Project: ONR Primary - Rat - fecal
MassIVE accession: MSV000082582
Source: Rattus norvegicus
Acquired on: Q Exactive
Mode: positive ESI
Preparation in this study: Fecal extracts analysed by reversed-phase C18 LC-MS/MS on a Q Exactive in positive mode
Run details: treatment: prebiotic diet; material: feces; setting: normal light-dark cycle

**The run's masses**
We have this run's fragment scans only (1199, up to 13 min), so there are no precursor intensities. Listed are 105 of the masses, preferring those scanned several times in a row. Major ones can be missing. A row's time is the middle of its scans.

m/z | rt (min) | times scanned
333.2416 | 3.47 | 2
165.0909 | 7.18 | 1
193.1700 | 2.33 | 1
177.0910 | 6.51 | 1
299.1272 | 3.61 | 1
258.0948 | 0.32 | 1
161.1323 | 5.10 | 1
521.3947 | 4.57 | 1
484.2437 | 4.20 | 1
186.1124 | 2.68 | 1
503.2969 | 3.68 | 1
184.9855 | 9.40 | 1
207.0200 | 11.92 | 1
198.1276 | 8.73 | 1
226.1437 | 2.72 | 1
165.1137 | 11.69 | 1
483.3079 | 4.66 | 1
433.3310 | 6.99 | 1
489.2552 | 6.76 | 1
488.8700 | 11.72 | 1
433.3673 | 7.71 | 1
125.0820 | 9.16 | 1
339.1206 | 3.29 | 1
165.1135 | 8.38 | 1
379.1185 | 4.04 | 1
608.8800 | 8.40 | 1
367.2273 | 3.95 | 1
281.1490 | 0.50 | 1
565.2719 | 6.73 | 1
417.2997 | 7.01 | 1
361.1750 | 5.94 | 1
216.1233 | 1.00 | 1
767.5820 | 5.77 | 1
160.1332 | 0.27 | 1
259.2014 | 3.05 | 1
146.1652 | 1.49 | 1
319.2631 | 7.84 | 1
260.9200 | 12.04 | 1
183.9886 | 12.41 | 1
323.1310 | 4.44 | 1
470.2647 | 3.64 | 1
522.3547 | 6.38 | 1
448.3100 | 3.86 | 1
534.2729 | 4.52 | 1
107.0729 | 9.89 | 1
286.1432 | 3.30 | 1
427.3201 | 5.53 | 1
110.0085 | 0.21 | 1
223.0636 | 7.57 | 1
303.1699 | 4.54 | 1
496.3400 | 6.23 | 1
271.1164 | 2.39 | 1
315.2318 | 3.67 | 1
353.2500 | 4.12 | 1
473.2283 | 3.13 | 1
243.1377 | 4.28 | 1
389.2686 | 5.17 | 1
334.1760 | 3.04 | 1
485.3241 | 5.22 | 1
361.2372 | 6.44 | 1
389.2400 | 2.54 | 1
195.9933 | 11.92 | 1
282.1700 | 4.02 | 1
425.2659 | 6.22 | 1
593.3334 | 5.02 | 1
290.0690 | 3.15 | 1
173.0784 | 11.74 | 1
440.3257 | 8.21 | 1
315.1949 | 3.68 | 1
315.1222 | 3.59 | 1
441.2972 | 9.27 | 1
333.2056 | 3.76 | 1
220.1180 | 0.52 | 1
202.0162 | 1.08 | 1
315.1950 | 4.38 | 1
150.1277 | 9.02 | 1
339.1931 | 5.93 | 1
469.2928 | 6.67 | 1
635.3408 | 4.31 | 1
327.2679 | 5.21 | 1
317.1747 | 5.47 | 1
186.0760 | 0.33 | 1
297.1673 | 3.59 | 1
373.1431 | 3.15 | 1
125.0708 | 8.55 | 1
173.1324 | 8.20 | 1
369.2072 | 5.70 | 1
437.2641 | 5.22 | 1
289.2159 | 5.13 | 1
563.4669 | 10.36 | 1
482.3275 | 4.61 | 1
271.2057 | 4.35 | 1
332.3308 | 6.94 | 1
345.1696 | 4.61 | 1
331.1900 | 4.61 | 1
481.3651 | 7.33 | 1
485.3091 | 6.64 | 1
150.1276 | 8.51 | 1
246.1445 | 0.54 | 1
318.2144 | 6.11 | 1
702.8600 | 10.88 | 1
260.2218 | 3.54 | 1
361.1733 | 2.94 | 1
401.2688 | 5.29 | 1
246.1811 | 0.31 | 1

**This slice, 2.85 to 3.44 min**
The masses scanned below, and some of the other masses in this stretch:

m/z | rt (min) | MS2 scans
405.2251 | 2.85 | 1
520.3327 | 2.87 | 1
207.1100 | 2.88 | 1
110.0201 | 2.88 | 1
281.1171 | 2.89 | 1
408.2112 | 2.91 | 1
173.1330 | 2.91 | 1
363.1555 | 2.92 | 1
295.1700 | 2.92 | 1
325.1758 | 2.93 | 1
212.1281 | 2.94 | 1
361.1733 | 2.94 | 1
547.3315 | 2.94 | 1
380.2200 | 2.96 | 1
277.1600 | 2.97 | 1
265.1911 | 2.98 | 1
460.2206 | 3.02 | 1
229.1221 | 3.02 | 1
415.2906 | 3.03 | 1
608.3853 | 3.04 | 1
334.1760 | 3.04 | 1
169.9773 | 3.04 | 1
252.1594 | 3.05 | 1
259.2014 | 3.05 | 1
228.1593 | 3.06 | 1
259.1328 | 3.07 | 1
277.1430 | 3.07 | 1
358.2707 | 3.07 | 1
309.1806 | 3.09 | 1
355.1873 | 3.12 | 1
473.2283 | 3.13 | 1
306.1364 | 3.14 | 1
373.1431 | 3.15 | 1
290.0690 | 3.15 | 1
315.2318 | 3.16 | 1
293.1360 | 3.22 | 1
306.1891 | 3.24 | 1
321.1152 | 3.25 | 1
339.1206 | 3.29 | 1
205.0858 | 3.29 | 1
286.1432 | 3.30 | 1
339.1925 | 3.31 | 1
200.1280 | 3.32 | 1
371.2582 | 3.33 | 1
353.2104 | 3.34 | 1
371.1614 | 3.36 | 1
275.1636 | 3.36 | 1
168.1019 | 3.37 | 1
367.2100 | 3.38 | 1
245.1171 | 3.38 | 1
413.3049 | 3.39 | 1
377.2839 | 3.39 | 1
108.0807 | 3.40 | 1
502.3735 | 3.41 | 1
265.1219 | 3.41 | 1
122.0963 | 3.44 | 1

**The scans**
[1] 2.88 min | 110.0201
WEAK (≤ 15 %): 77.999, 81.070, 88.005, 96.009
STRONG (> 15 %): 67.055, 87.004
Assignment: Reads as inorganic or metal-containing ion. A better scan would help confirm this.

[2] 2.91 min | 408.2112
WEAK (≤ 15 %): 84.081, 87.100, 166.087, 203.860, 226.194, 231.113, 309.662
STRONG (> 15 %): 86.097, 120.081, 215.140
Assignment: Fragment formulas: 215.140 C10H19N2O3+, 120.081 C8H10N+, 86.097 C5H12N+. [M+H]+ of C20H29N3O6; a weak lead is Ile-Glu-Phe, CCC(C)C(N)C(=O)NC(CCC(=O)O)C(=O)NC(Cc1ccccc1)C(=O)O or something close to it.
Structure candidates for C20H29N3O6 [M+H]+, most likely first: Ile-Glu-Phe, CCC(C)C(N)C(=O)NC(CCC(=O)O)C(=O)NC(Cc1ccccc1)C(=O)O 34% | Leu-Glu-Phe, CC(C)CC(N)C(=O)NC(CCC(=O)O)C(=O)NC(Cc1ccccc1)C(=O)O 9% | Glu-Ile-Phe, CCC(C)C(NC(=O)C(N)CCC(=O)O)C(=O)NC(Cc1ccccc1)C(=O)O 4% | none of these 53%

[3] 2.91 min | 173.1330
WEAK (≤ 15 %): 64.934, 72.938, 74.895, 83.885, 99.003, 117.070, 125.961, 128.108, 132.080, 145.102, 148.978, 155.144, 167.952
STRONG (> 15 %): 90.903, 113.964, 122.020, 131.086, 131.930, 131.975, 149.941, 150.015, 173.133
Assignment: Losses from the precursor: C2H4 to 145.102, C3H6 to 131.086, C4H8 to 117.070. Ion formula probably C13H17+. A better scan would help confirm this. Much of the strong signal is not assigned to this ion.

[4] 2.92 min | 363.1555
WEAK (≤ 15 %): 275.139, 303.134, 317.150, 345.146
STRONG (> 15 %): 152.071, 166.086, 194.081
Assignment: Losses from the precursor: H2O to 345.146. Assigned product ions: 194.081 C10H12NO3+, 166.086 C9H12NO2+, 152.071 C8H10NO2+. Ion formula probably C18H23N2O6+.

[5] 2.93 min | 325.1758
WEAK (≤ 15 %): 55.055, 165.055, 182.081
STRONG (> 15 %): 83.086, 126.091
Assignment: Fragment formulas: 126.091 C7H12NO+, 83.086 C6H11+. Ion formula probably C16H25N2O5+.

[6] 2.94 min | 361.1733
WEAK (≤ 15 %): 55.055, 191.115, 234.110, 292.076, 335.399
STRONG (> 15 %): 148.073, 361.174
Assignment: Ion formula probably C17H26N2NaO5+. A better scan would help confirm this.

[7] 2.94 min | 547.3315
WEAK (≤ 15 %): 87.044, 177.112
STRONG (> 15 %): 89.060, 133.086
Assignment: Fragment formulas: 177.112 C8H17O4+, 133.086 C6H13O3+, 89.060 C4H9O2+, 87.044 C4H7O2+. Likely dodecaethylene glycol, OCCOCCOCCOCCOCCOCCOCCOCCOCCOCCOCCOCCO (C24H50O13, [M+H]+). Likely class: Organooxygen compounds.
Structure candidates for C24H50O13 [M+H]+, most likely first: dodecaethylene glycol, OCCOCCOCCOCCOCCOCCOCCOCCOCCOCCOCCOCCO 84% | none of these 16%

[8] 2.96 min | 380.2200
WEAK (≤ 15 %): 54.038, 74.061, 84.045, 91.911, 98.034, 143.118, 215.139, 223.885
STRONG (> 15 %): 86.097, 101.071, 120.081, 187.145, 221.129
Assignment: Assigned ions: 221.129 C12H17N2O2+, 187.145 C9H19N2O2+, 120.081 C8H10N+. C19H30N3O5+; most likely C19H29N3O5 as [M+H]+. No structure assigned. Likely class: Polypeptides.
Structure candidates for C19H29N3O5 [M+H]+, most likely first: Thr-Phe-Ile, CCC(C)C(NC(=O)C(Cc1ccccc1)NC(=O)C(N)C(C)O)C(=O)O 16% | Thr-Phe-Leu, CC(C)CC(NC(=O)C(Cc1ccccc1)NC(=O)C(N)C(C)O)C(=O)O 5% | none of these 79%

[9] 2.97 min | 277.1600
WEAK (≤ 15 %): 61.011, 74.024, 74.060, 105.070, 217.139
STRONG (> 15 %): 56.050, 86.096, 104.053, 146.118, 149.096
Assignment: Fragments with one fitting formula: 146.118 C7H16NO2+, 86.096 C5H12N+, 74.060 C3H8NO+, 74.024 C2H4NO2+, 56.050 C3H6N+.

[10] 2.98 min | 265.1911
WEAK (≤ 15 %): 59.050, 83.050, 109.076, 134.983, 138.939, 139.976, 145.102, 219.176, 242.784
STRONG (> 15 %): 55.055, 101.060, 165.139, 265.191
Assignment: Fragments: 165.139 C10H17N2+, 101.060 C5H9O2+. Ion formula probably C15H25N2O2+.

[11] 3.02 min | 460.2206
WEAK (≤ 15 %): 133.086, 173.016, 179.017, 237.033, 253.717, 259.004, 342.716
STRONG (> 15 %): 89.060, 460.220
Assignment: C25H31N3NaO4+; most likely C25H31N3O4 as [M+Na]+. No structure assigned. A better scan would help confirm this.

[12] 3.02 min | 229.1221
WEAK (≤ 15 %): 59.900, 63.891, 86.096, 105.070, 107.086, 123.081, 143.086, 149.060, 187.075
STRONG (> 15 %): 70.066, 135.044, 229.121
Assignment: Fragments with one fitting formula: 143.086 C11H11+, 123.081 C8H11O+, 107.086 C8H11+, 86.096 C5H12N+, 70.066 C4H8N+.

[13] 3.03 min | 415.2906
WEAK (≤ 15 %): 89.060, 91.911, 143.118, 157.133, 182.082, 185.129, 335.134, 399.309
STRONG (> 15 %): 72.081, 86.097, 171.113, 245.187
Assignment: Fragment formulas: 245.187 C12H25N2O3+, 171.113 C8H15N2O2+, 86.097 C5H12N+, 72.081 C4H10N+. [M+H]+ of C20H38N4O5; a weak lead is CC(C)CC(NC(=O)C(CC(C)C)NC(=O)C(NC(=O)C(C)N)C(C)C)C(=O)O or something close to it. Likely class: Polypeptides.

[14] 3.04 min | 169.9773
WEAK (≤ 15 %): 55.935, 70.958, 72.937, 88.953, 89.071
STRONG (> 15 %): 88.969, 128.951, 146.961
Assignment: Reads as inorganic or metal-containing ion.

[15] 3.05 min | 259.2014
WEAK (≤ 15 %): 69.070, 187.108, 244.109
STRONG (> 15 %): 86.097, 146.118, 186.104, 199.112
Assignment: Composition C13H27N2O3+; not identified further. A better scan would help confirm this.

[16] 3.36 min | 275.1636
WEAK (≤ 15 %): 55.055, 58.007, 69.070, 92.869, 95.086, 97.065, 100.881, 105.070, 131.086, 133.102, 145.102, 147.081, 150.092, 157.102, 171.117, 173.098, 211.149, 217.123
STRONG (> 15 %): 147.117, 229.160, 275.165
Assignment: Assigned product ions: 229.160 C16H21O+, 211.149 C16H19+, 147.117 C11H15+. Composition C17H23O3+; not identified further.

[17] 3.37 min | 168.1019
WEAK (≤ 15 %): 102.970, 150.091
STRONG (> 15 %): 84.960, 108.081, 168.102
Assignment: Assigned ions: 150.091 C9H12NO+, 108.081 C7H10N+. C9H14NO2+; most likely C9H13NO2 as [M+H]+. No structure assigned.

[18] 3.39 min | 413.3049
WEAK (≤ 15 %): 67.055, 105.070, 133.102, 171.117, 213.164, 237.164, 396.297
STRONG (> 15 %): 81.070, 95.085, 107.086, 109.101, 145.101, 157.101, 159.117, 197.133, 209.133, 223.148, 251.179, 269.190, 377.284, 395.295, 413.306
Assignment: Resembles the [M+H-2H2O]+ spectrum of 5beta-Bufol (CC(CCCC(C)(O)CO)C1CCC2C3C(O)CC4CC(O)CCC4(C)C3CC(O)C12C, m/z 417.3363); the precursor differs by -H4. Ion formula C27H41O3+. The link is tentative.

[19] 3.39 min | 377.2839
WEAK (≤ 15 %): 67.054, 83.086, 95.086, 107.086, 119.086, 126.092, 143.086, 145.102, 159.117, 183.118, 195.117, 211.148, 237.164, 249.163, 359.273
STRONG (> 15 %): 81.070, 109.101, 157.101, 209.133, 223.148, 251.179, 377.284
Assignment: Composition C27H37O+; not identified further. Likely class: Steroids and steroid derivatives.
Structure candidates for C27H40O3 [M+H-2H2O]+, most likely first: Calcipotriol, C=C1C(=CC=C2CCCC3(C)C2CCC3C(C)C=CC(O)C2CC2)CC(O)CC1O 37% | CC(C=CC(O)C1CC1)C1CCC2C3=CC=C4CC(O)CC(O)C4(C)C3CCC21C 16% | none of these 47%

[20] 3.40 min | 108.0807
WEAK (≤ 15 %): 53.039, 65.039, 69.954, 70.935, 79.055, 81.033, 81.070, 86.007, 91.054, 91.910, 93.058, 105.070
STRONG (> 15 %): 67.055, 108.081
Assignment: Fragment formulas: 79.055 C6H7+, 67.055 C5H7+. Composition C7H10N+; not identified further.

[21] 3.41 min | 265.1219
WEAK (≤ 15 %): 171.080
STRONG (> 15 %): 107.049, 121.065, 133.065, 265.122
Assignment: Fragment formulas: 133.065 C9H9O+, 107.049 C7H7O+. Composition C18H17O2+; not identified further.

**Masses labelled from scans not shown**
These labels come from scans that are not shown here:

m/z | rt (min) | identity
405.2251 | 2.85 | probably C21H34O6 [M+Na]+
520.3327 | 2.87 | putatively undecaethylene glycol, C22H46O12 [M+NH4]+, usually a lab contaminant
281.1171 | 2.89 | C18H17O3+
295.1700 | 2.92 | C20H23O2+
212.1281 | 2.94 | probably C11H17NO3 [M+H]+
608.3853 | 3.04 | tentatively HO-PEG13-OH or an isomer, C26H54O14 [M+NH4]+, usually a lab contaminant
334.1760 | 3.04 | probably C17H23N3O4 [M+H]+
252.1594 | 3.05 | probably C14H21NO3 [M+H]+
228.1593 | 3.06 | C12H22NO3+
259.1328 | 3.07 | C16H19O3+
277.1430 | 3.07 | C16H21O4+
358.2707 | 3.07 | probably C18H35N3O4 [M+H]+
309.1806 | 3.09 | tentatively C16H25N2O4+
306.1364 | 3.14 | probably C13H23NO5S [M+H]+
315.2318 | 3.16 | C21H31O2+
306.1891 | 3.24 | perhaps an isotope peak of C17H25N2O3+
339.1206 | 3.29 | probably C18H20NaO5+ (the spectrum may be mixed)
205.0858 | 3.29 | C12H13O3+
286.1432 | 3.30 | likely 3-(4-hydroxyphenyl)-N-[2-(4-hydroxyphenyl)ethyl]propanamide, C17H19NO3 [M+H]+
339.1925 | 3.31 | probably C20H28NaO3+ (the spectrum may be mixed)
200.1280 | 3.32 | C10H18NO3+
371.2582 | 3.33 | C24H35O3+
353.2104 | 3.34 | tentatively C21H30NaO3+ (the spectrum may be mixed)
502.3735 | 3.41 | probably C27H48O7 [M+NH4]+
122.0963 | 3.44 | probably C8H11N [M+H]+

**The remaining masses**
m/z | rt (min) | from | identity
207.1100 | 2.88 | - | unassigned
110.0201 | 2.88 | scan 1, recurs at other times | probably an inorganic or metal-containing ion (perhaps background, or a peak's tail)
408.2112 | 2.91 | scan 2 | tentatively Ile-Glu-Phe or an isomer, C20H29N3O6 [M+H]+
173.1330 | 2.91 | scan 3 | tentatively C13H17+ (the spectrum may be mixed)
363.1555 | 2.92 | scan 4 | tentatively C18H23N2O6+
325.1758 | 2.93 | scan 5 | tentatively C16H25N2O5+
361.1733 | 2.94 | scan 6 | tentatively C17H26N2NaO5+
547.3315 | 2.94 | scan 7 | likely dodecaethylene glycol, C24H50O13 [M+H]+, usually a lab contaminant
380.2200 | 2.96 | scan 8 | probably C19H29N3O5 [M+H]+
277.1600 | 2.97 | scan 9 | unassigned
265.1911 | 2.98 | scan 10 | tentatively C15H25N2O2+
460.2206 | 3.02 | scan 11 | probably C25H31N3O4 [M+Na]+
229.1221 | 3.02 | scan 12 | unassigned
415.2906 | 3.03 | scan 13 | tentatively CC(C)CC(NC(=O)C(CC(C)C)NC(=O)C(NC(=O)C(C)N)C(C)C)C(=O)O or an isomer, C20H38N4O5 [M+H]+
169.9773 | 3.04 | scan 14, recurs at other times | probably an inorganic or metal-containing ion (perhaps background, or a peak's tail)
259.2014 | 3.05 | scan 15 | probably C13H27N2O3+
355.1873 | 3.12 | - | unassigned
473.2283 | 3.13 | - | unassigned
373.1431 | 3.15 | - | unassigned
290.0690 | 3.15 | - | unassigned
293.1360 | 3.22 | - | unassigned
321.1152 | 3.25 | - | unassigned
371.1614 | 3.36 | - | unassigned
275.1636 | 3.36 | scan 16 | C17H23O3+
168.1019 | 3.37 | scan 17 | probably C9H13NO2 [M+H]+
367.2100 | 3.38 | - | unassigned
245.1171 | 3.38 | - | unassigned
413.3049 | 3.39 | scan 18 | C27H41O3+
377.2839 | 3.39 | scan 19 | C27H37O+
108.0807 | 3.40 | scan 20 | C7H10N+
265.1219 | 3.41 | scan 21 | C18H17O2+